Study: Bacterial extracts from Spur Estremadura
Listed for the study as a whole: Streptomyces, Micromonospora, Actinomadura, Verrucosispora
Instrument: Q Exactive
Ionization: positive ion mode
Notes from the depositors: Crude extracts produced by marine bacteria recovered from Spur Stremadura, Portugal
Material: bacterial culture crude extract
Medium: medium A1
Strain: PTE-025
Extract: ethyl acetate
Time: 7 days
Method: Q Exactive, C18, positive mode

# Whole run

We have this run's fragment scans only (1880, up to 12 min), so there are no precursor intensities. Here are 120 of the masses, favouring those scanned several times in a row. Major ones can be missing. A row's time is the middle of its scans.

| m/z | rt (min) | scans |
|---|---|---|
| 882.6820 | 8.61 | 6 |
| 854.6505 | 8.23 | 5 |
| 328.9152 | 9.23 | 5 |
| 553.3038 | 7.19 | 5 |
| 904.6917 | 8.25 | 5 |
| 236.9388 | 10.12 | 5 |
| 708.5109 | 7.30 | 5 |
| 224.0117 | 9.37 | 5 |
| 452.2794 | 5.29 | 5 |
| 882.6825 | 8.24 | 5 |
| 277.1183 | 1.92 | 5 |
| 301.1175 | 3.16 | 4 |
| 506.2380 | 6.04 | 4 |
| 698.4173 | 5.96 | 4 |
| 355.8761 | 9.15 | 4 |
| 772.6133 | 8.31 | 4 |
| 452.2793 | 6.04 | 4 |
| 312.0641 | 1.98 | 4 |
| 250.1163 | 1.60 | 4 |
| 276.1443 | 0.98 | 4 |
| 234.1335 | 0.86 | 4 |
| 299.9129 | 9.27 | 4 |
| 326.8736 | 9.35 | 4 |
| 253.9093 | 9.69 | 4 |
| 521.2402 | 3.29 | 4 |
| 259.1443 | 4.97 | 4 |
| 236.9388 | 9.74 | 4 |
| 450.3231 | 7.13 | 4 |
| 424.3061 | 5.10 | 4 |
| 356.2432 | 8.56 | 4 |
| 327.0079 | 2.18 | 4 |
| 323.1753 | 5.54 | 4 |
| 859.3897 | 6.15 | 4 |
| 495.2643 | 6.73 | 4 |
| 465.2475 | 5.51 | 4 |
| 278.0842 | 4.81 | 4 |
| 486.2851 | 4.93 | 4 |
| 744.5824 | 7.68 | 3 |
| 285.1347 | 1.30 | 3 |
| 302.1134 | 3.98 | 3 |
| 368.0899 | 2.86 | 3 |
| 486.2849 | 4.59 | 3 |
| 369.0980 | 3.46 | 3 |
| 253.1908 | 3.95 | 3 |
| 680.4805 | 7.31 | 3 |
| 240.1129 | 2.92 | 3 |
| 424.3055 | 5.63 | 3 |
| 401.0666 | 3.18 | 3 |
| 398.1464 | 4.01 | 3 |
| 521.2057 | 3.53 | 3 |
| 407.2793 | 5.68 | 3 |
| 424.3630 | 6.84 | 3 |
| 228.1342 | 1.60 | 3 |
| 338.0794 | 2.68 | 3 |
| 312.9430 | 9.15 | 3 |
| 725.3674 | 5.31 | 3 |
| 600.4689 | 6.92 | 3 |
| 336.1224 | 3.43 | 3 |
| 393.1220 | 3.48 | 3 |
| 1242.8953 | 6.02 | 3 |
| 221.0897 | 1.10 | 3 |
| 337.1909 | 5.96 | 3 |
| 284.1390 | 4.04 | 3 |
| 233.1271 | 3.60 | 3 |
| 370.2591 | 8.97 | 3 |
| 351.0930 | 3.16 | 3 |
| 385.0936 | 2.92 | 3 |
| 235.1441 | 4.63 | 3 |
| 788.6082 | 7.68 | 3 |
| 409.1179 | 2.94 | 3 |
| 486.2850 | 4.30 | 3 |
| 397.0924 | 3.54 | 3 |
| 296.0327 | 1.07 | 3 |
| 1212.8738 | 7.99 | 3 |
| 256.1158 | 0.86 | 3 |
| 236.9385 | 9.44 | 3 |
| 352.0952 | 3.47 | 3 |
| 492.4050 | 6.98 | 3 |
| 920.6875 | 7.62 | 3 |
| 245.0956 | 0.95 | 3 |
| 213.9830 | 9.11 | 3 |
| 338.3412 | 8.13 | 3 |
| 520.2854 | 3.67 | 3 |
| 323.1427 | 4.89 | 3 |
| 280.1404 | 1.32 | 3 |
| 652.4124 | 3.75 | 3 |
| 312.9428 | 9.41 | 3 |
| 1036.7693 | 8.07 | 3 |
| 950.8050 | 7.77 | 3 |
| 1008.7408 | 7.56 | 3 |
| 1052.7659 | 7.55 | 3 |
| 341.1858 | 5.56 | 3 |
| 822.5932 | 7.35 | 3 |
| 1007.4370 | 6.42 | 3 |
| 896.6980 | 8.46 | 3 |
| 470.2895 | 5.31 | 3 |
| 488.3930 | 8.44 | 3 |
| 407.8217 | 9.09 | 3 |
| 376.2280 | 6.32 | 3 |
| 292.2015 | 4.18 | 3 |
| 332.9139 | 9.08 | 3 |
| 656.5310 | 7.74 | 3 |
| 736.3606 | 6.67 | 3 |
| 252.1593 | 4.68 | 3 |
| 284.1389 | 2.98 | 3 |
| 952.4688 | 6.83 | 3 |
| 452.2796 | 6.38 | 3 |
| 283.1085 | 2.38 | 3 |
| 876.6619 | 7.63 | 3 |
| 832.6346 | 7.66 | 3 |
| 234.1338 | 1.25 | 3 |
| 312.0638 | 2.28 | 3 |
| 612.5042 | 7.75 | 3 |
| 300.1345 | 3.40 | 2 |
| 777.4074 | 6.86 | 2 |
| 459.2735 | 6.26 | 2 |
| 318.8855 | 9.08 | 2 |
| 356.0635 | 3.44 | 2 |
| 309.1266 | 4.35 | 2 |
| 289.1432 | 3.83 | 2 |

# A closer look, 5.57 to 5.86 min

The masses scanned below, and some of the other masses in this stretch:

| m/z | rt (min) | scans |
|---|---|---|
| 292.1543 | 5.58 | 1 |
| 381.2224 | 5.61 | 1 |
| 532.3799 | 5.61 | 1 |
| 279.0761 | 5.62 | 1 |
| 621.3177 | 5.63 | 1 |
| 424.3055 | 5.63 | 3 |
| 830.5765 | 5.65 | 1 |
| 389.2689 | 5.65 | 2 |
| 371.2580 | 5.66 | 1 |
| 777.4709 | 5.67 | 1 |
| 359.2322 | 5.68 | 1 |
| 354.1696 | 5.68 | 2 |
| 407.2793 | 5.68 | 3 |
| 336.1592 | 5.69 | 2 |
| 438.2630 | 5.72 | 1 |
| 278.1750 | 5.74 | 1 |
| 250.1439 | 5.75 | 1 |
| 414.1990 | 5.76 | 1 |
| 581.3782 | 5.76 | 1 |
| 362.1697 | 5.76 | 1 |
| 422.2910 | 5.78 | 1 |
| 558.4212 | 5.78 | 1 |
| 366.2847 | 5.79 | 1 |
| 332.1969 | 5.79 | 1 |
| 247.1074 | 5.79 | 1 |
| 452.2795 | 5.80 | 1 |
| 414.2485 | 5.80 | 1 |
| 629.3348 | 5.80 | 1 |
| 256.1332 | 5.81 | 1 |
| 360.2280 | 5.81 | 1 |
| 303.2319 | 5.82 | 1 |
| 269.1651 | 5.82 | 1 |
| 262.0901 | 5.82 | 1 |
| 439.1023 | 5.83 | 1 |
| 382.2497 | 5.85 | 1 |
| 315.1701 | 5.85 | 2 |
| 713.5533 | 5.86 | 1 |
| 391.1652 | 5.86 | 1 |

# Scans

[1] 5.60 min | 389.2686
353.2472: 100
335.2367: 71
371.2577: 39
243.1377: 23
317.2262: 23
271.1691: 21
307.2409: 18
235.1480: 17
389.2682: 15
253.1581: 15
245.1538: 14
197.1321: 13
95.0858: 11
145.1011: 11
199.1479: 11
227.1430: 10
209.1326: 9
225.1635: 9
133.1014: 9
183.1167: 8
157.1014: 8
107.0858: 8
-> Ion formula C24H37O4+; adduct and structure open. Estimated probability 1.00.
Assigned peaks: 389.2682 = precursor; 371.2577 = C24H35O3+ (H2O lost); 353.2472 = C24H33O2+ (2 H2O lost); 335.2367 = C24H31O+ (3 H2O lost); 317.2262 = C24H29+; 307.2409 = C23H31+; 271.1691 = C18H23O2+; 245.1538 = C16H21O2+; 243.1377 = C16H19O2+; 227.1430 = C16H19O+; 225.1635 = C17H21+; 209.1326 = C16H17+; 199.1479 = C15H19+; 197.1321 = C15H17+; 183.1167 = C14H15+; 157.1014 = C12H13+; 145.1011 = C11H13+; 133.1014 = C10H13+; 107.0858 = C8H11+; 95.0858 = C7H11+

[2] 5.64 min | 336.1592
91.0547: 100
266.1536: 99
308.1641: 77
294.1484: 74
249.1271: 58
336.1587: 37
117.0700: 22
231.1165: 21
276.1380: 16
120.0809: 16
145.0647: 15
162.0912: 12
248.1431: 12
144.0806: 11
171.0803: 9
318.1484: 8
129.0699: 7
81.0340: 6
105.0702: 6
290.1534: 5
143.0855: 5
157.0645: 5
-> Ion formula C21H22NO3+; adduct and structure open. Estimated probability 1.00.
Assigned peaks: 336.1587 = precursor; 318.1484 = C21H20NO2+ (H2O lost); 308.1641 = C20H22NO2+ (CO lost); 294.1484 = C19H20NO2+ (C2H2O lost); 290.1534 = C20H20NO+ (CH2O2 lost); 276.1380 = C19H18NO+ (C2H4O2 lost); 266.1536 = C18H20NO+ (C3H2O2 lost); 249.1271 = C18H17O+ (C3H5NO2 lost); 248.1431 = C18H18N+ (C3H4O3 lost); 231.1165 = C18H15+; 171.0803 = C12H11O+; 162.0912 = C10H12NO+; 157.0645 = C11H9O+; 145.0647 = C10H9O+; 144.0806 = C10H10N+; 143.0855 = C11H11+; 129.0699 = C10H9+; 120.0809 = C8H10N+; 117.0700 = C9H9+; 105.0702 = C8H9+; 91.0547 = C7H7+; 81.0340 = C5H5O+

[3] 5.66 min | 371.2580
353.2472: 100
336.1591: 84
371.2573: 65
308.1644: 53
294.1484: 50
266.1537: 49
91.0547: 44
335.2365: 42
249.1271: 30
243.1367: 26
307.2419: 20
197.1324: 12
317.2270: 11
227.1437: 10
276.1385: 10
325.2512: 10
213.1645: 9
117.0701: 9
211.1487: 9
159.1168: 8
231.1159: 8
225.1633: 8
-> Ion formula C24H35O3+; adduct and structure open.

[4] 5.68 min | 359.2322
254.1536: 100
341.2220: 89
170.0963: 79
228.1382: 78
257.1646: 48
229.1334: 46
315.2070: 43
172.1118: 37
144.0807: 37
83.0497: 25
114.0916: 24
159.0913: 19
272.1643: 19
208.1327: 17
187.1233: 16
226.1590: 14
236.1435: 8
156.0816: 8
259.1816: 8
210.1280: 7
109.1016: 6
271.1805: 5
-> Best ion formula, uncertain: C21H31N2O3+. Estimated probability 0.59.
Assigned peaks: 341.2220 = C21H29N2O2+ (H2O lost); 315.2070 = C19H27N2O2+ (C2H4O lost); 272.1643 = C17H22NO2+ (C4H9NO lost); 271.1805 = C17H23N2O+ (C4H8O2 lost); 259.1816 = C16H23N2O+; 257.1646 = C16H21N2O+; 254.1536 = C17H20NO+; 229.1334 = C14H17N2O+; 228.1382 = C15H18NO+; 226.1590 = C16H20N+; 210.1280 = C15H16N+; 208.1327 = C12H18NO2+; 187.1233 = C12H15N2+; 172.1118 = C12H14N+; 170.0963 = C12H12N+; 159.0913 = C10H11N2+; 156.0816 = C11H10N+; 144.0807 = C10H10N+; 114.0916 = C6H12NO+; 109.1016 = C8H13+; 83.0497 = C5H7O+

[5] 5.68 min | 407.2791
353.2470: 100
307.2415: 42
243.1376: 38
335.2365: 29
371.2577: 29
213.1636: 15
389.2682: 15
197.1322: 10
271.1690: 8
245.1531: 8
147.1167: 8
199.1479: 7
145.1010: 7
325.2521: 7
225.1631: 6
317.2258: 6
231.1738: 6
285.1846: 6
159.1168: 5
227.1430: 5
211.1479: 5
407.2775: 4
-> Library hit: 3-alpha-7-beta-12-keto; C24H38O5; [M+H]+; CC(CCC(=O)O)C1CCC2C3C(O)CC4CC(O)CCC4(C)C3CC(=O)C12C.
Assigned peaks: 407.2775 = precursor; 389.2682 = C24H37O4+ (H2O lost); 371.2577 = C24H35O3+ (2 H2O lost); 353.2470 = C24H33O2+ (3 H2O lost); 335.2365 = C24H31O+; 325.2521 = C23H33O+; 317.2258 = C24H29+; 307.2415 = C23H31+; 245.1531 = C16H21O2+; 231.1738 = C16H23O+; 213.1636 = C16H21+; 211.1479 = C16H19+; 199.1479 = C15H19+; 197.1322 = C15H17+; 159.1168 = C12H15+; 147.1167 = C11H15+; 145.1010 = C11H13+

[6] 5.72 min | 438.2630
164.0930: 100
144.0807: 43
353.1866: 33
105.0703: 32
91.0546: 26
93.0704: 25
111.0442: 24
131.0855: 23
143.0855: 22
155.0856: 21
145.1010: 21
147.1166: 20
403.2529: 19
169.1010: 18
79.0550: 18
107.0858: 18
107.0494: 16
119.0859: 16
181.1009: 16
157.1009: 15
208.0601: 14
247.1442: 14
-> Small ions: 169.1010 C13H13+, 157.1009 C12H13+, 155.0856 C12H11+, 147.1166 C11H15+, 145.1010 C11H13+, 144.0807 C10H10N+, 143.0855 C11H11+, 131.0855 C10H11+, 119.0859 C9H11+, 107.0858 C8H11+, 105.0703 C8H9+, 93.0704 C7H9+, 91.0546 C7H7+, 79.0550 C6H7+. Commonly read as 91.0546 (benzyl or tropylium), though other structures fit.

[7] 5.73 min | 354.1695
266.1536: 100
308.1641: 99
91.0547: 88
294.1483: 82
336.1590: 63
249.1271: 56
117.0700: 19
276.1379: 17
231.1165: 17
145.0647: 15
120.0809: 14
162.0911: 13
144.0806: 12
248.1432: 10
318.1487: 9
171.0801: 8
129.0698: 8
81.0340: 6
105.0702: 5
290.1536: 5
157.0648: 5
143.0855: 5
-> Ion formula C21H24NO4+; adduct and structure open. Estimated probability 1.00.
Assigned peaks: 336.1590 = C21H22NO3+ (H2O lost); 318.1487 = C21H20NO2+ (2 H2O lost); 308.1641 = C20H22NO2+ (CH2O2 lost); 294.1483 = C19H20NO2+ (C2H4O2 lost); 290.1536 = C20H20NO+ (CH2O2 + H2O lost); 276.1379 = C19H18NO+ (C2H6O3 lost); 266.1536 = C18H20NO+ (C3H4O3 lost); 249.1271 = C18H17O+; 248.1432 = C18H18N+; 231.1165 = C18H15+; 171.0801 = C12H11O+; 162.0911 = C10H12NO+; 157.0648 = C11H9O+; 145.0647 = C10H9O+; 144.0806 = C10H10N+; 143.0855 = C11H11+; 129.0698 = C10H9+; 120.0809 = C8H10N+; 117.0700 = C9H9+; 105.0702 = C8H9+; 91.0547 = C7H7+; 81.0340 = C5H5O+

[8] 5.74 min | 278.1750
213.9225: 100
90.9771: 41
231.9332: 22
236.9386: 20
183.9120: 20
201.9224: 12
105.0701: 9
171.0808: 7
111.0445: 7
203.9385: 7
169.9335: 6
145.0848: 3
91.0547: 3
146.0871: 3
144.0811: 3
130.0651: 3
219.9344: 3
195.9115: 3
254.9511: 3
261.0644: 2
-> Small ions: 111.0445 C6H7O2+, 105.0701 C8H9+.

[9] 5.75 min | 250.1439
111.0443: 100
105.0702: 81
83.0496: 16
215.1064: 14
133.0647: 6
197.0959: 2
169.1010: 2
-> Ion formula C14H20NO3+; adduct and structure open. Estimated probability 1.00.
Assigned peaks: 215.1064 = C14H15O2+ (H2O + NH3 lost); 133.0647 = C9H9O+; 111.0443 = C6H7O2+; 105.0702 = C8H9+; 83.0496 = C5H7O+

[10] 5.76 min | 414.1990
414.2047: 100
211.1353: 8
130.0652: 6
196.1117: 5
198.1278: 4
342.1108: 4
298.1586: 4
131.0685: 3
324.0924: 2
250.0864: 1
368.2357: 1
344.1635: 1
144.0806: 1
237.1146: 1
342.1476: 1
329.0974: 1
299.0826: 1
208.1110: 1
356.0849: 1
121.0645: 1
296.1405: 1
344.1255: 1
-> Small ions: 144.0806 C10H10N+, 130.0652 C9H8N+. Commonly read as 130.0652 (indole methylene), though other structures fit.

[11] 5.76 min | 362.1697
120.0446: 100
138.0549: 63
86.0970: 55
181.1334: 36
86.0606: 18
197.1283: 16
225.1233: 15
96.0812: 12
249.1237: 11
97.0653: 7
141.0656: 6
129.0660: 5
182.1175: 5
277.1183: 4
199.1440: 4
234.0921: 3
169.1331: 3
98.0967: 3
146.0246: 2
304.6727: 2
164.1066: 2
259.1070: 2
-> Small ions: 141.0656 C6H9N2O2+, 129.0660 C5H9N2O2+, 97.0653 C6H9O+, 96.0812 C6H10N+, 86.0970 C5H12N+, 86.0606 C4H8NO+. Commonly read as 86.0970 (leucine or isoleucine immonium), though other structures fit. Formula candidates: C18H24N3O5+, score 0.08.

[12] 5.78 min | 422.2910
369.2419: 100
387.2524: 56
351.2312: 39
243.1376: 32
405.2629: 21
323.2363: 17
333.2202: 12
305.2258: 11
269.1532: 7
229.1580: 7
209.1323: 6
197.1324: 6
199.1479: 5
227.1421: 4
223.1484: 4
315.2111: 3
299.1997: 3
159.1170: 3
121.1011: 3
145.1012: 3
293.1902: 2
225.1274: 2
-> [M+NH4]+ of C24H36O5; a weak lead is 3a-7,12-diketo-cholanic-acid, CC(CCC(=O)O)C1CCC2C3C(=O)CC4CC(O)CCC4(C)C3CC(=O)C12C or something close to it. Estimated probability 0.69.
Possible structures for C24H36O5 [M+NH4]+ (probability): 3a-7,12-diketo-cholanic-acid, CC(CCC(=O)O)C1CCC2C3C(=O)CC4CC(O)CCC4(C)C3CC(=O)C12C (0.46); not listed (0.54)
Assigned peaks: 405.2629 = C24H37O5+ (NH3 lost); 387.2524 = C24H35O4+ (H2O + NH3 lost); 369.2419 = C24H33O3+ (2 H2O + NH3 lost); 351.2312 = C24H31O2+; 333.2202 = C24H29O+; 323.2363 = C23H31O+; 305.2258 = C23H29+; 229.1580 = C16H21O+; 227.1421 = C16H19O+; 209.1323 = C16H17+; 199.1479 = C15H19+; 197.1324 = C15H17+

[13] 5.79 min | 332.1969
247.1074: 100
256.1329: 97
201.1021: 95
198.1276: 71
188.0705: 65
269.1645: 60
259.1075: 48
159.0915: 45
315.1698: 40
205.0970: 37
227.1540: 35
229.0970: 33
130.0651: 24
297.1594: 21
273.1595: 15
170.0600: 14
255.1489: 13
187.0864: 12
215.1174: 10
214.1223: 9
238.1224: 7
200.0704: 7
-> Ion C18H26N3O3+, likely [M+NH4]+ of C18H22N2O3; structure open. Estimated probability 0.99.
Assigned peaks: 315.1698 = C18H23N2O3+ (NH3 lost); 297.1594 = C18H21N2O2+ (H2O + NH3 lost); 273.1595 = C16H21N2O2+ (C2H5NO lost); 269.1645 = C17H21N2O+ (CH5NO2 lost); 259.1075 = C14H15N2O3+ (C4H11N lost); 256.1329 = C16H18NO2+ (C2H8N2O lost); 255.1489 = C16H19N2O+ (C2H7NO2 lost); 247.1074 = C13H15N2O3+ (C5H11N lost); 238.1224 = C16H16NO+; 229.0970 = C13H13N2O2+; 227.1540 = C15H19N2+; 215.1174 = C13H15N2O+; 214.1223 = C14H16NO+; 205.0970 = C11H13N2O2+; 201.1021 = C12H13N2O+; 200.0704 = C12H10NO2+; 198.1276 = C14H16N+; 188.0705 = C11H10NO2+; 187.0864 = C11H11N2O+; 170.0600 = C11H8NO+; 159.0915 = C10H11N2+; 130.0651 = C9H8N+

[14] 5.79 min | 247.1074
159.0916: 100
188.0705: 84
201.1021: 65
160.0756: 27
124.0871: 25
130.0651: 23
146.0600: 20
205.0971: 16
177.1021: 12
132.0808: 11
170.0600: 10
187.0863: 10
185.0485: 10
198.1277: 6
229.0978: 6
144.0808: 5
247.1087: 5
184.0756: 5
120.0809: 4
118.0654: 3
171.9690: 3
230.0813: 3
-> Neutral formula C13H14N2O3 ([M+H]+); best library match N-Acetyltryptophan, SMILES c1cccc2c(CC(NC(C)=O)C(=O)O)c[nH]c12. Isomers are not excluded.
Assigned peaks: 247.1087 = precursor; 230.0813 = C13H12NO3+ (NH3 lost); 229.0978 = C13H13N2O2+ (H2O lost); 205.0971 = C11H13N2O2+ (C2H2O lost); 201.1021 = C12H13N2O+ (CH2O2 lost); 188.0705 = C11H10NO2+ (piece *C(Cc1c[nH]c2ccccc12)C(=O)O); 187.0863 = C11H11N2O+ (C2H4O2 lost); 184.0756 = C12H10NO+ (CH5NO2 lost); 170.0600 = C11H8NO+ (C2H7NO2 lost); 160.0756 = C10H10NO+ (C3H5NO2 lost); 159.0916 = C10H11N2+ tryptophan immonium; 146.0600 = C9H8NO+; 144.0808 = C10H10N+; 132.0808 = C9H10N+ (piece *Cc1c[nH]c2ccccc12); 130.0651 = C9H8N+ indolylmethyl (quinolinium); 118.0654 = C8H8N+ (piece *c1c[nH]c2ccccc12)

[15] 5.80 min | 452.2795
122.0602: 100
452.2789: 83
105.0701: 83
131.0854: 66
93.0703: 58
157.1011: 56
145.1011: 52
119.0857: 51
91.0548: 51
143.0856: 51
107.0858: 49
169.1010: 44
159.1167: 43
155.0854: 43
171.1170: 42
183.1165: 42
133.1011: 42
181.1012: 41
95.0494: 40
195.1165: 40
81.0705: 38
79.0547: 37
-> Best ion formula, uncertain: C28H38NO4+. Estimated probability 0.89.
Possible structures for C28H37NO4 [M+H]+ (probability): 10-Phenyl-[11]-cytochalasan B, C=C1C(C)C2C(Cc3ccccc3)NC(=O)C23C(=O)CCC(C)(O)CC(C)CC=CC3C1O (0.15); Cytochalasin J, C=C1C(C)C2C(Cc3ccccc3)NC(=O)C23C(O)C=CC(C)(O)CC(C)CC=CC3C1O (0.12); C=C1C(C)C2C(Cc3ccccc3)NC(=O)C23C(=O)CC(O)C(C)CC(C)CC=CC3C1O (0.06); phomopsichalasin G, C=C1C(C)C2C(Cc3ccccc3O)NC(=O)C23C(O)C=CC(C)CC(C)CC=CC3C1O (0.03); not listed (0.64)
Assigned peaks: 452.2789 = precursor; 195.1165 = C15H15+; 183.1165 = C14H15+; 181.1012 = C14H13+; 171.1170 = C13H15+; 169.1010 = C13H13+; 159.1167 = C12H15+; 157.1011 = C12H13+; 155.0854 = C12H11+; 145.1011 = C11H13+; 143.0856 = C11H11+; 133.1011 = C10H13+; 131.0854 = C10H11+; 122.0602 = C7H8NO+; 119.0857 = C9H11+; 107.0858 = C8H11+; 105.0701 = C8H9+; 95.0494 = C6H7O+; 93.0703 = C7H9+; 91.0548 = C7H7+; 81.0705 = C6H9+; 79.0547 = C6H7+

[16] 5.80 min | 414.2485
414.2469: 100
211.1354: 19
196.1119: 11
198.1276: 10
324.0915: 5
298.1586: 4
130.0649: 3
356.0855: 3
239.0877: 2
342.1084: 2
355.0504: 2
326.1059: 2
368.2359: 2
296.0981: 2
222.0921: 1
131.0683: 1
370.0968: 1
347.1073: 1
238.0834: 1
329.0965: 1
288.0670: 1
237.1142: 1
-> Small ions: 130.0649 C9H8N+. Commonly read as 130.0649 (indole methylene), though other structures fit. Formula candidates: C21H36NO7+, score 0.38.

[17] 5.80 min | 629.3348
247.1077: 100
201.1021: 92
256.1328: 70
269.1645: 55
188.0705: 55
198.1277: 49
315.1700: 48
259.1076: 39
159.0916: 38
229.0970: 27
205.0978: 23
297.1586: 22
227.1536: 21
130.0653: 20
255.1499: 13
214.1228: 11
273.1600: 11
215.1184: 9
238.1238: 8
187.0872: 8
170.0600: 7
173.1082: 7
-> Elutes with scan 13, and the two masses fit one molecule, C18H22N2O3, as [M+NH4]+ there and [2M+H]+ here. From this scan alone: Small ions: 159.0916 C10H11N2+, 130.0653 C9H8N+. Commonly read as 159.0916 (tryptophan immonium), 130.0653 (indole methylene), though other structures fit.

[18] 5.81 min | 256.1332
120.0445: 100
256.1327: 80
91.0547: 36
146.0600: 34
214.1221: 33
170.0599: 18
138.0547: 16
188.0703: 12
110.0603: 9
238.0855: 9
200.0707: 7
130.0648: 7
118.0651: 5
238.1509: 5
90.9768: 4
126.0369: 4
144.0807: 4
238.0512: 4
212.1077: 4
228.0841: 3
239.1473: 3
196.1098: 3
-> Ion formula C16H18NO2+; adduct and structure open. Estimated probability 0.99.
Assigned peaks: 256.1327 = precursor; 214.1221 = C14H16NO+ (C2H2O lost); 200.0707 = C12H10NO2+ (C4H8 lost); 188.0703 = C11H10NO2+ (C5H8 lost); 170.0599 = C11H8NO+ (C5H10O lost); 146.0600 = C9H8NO+; 138.0547 = C7H8NO2+; 130.0648 = C9H8N+; 120.0445 = C7H6NO+; 118.0651 = C8H8N+; 110.0603 = C6H8NO+; 91.0547 = C7H7+

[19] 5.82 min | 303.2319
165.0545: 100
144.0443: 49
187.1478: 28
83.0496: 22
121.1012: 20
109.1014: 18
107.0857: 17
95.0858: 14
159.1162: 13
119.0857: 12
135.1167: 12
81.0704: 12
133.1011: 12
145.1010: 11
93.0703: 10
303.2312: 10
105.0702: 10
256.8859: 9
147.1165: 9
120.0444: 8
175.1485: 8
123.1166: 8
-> Ion formula C20H31O2+; adduct and structure open. Estimated probability 0.99.
Assigned peaks: 303.2312 = precursor; 187.1478 = C14H19+; 175.1485 = C13H19+; 159.1162 = C12H15+; 147.1165 = C11H15+; 145.1010 = C11H13+; 135.1167 = C10H15+; 133.1011 = C10H13+; 123.1166 = C9H15+; 121.1012 = C9H13+; 119.0857 = C9H11+; 109.1014 = C8H13+; 107.0857 = C8H11+; 105.0702 = C8H9+; 95.0858 = C7H11+; 93.0703 = C7H9+; 83.0496 = C5H7O+; 81.0704 = C6H9+

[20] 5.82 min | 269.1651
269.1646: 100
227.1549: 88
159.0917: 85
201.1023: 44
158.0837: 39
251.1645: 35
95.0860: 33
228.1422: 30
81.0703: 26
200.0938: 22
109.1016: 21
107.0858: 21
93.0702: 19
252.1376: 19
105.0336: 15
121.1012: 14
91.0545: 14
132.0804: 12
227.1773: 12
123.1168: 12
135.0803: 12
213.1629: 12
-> Best ion formula, uncertain: C17H21N2O+. Estimated probability 0.75.
Assigned peaks: 269.1646 = precursor; 252.1376 = C17H18NO+ (NH3 lost); 227.1549 = C15H19N2+ (C2H2O lost); 213.1629 = C16H21+ (CN2O lost); 201.1023 = C12H13N2O+ (C5H8 lost); 200.0938 = C12H12N2O+•; 159.0917 = C10H11N2+; 158.0837 = C10H10N2+•; 135.0803 = C9H11O+; 132.0804 = C9H10N+; 123.1168 = C9H15+; 121.1012 = C9H13+; 109.1016 = C8H13+; 107.0858 = C8H11+; 105.0336 = C7H5O+; 95.0860 = C7H11+; 93.0702 = C7H9+; 91.0545 = C7H7+; 81.0703 = C6H9+

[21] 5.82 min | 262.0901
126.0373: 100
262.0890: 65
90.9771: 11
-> Formula candidates: C14H16NO2S+, score 0.48.

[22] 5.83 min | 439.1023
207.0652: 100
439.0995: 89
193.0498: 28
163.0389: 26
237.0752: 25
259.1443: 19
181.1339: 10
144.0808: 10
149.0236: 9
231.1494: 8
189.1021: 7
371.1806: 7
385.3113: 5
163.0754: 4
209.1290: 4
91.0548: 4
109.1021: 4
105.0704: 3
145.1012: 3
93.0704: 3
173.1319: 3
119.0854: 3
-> Ion C21H20NaO9+, likely [M+Na]+ of C21H20O9; structure open. Estimated probability 0.84.
Possible structures for C21H20O9 [M+Na]+ (probability): COC(=O)c1ccc(C(=O)OCCOC(=O)c2ccc(C(=O)OCCO)cc2)cc1 (0.51); COC(=O)c1ccccc1C(=O)OCCOC(=O)c1ccccc1C(=O)OCCO (in silico) (0.03); not listed (0.46)
Assigned peaks: 439.0995 = precursor; 237.0752 = C12H13O5+; 207.0652 = C11H11O4+; 193.0498 = C10H9O4+; 163.0754 = C10H11O2+; 163.0389 = C9H7O3+; 149.0236 = C8H5O3+

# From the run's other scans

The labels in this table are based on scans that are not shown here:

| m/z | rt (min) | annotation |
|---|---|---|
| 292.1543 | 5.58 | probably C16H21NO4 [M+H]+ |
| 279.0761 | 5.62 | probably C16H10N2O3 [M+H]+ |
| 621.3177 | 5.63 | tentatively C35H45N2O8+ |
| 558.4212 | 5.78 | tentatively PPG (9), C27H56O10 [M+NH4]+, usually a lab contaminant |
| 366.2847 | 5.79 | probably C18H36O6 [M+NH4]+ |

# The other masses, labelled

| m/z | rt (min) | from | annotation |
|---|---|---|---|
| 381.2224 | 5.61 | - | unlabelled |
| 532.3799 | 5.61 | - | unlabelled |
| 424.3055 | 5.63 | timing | probably [M+NH4]+ of the molecule that gives 407.2793 (putatively 3-alpha-7-beta-12-keto) |
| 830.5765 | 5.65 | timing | probably [2M+NH4]+ of the molecule that gives 407.2793 (putatively 3-alpha-7-beta-12-keto) |
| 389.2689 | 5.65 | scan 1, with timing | probably [M+H-H2O]+ of the molecule that gives 407.2793 (putatively 3-alpha-7-beta-12-keto) |
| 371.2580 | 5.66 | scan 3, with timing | probably [M+H-2H2O]+ of the molecule that gives 407.2793 (putatively 3-alpha-7-beta-12-keto) |
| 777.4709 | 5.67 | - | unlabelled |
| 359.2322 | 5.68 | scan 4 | tentatively C21H31N2O3+ |
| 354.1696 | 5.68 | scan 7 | C21H24NO4+ |
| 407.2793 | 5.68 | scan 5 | putatively 3-alpha-7-beta-12-keto, C24H38O5 [M+H]+ |
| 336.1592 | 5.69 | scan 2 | C21H22NO3+ |
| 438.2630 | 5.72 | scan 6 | unlabelled |
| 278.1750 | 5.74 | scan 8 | unlabelled |
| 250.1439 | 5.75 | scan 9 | C14H20NO3+ |
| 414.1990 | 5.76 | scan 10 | unlabelled |
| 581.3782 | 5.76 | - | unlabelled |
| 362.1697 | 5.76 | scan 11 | unlabelled |
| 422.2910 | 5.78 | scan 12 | tentatively 3a-7,12-diketo-cholanic-acid or an isomer, C24H36O5 [M+NH4]+ |
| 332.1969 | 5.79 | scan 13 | probably C18H22N2O3 [M+NH4]+ |
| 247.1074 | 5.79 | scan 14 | putatively N-Acetyltryptophan, C13H14N2O3 [M+H]+ |
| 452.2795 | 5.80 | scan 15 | tentatively C28H38NO4+ |
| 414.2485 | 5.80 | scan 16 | unlabelled |
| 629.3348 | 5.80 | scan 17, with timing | probably [2M+H]+ of the molecule that gives 332.1969 (C18H22N2O3) |
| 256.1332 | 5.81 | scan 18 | C16H18NO2+ |
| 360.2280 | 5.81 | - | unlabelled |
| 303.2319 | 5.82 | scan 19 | C20H31O2+ |
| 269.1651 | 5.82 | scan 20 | tentatively C17H21N2O+ |
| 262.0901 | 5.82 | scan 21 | unlabelled |
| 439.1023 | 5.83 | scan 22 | probably C21H20O9 [M+Na]+ |
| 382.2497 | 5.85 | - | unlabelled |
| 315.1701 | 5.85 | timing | probably [M+H]+ of the molecule that gives 332.1969 (C18H22N2O3) |
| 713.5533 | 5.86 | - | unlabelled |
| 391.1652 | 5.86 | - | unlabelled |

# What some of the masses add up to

- At 5.68 min, 5 masses probably come from one molecule, putatively 3-alpha-7-beta-12-keto (C24H38O5): 407.2793 [M+H]+, 424.3055 [M+NH4]+, 389.2689 [M+H-H2O]+, 371.2580 [M+H-2H2O]+ and 830.5765 [2M+NH4]+.
- At 5.79 min, 3 masses probably come from one molecule, C18H22N2O3: 332.1969 [M+NH4]+, 315.1701 [M+H]+ and 629.3348 [2M+H]+.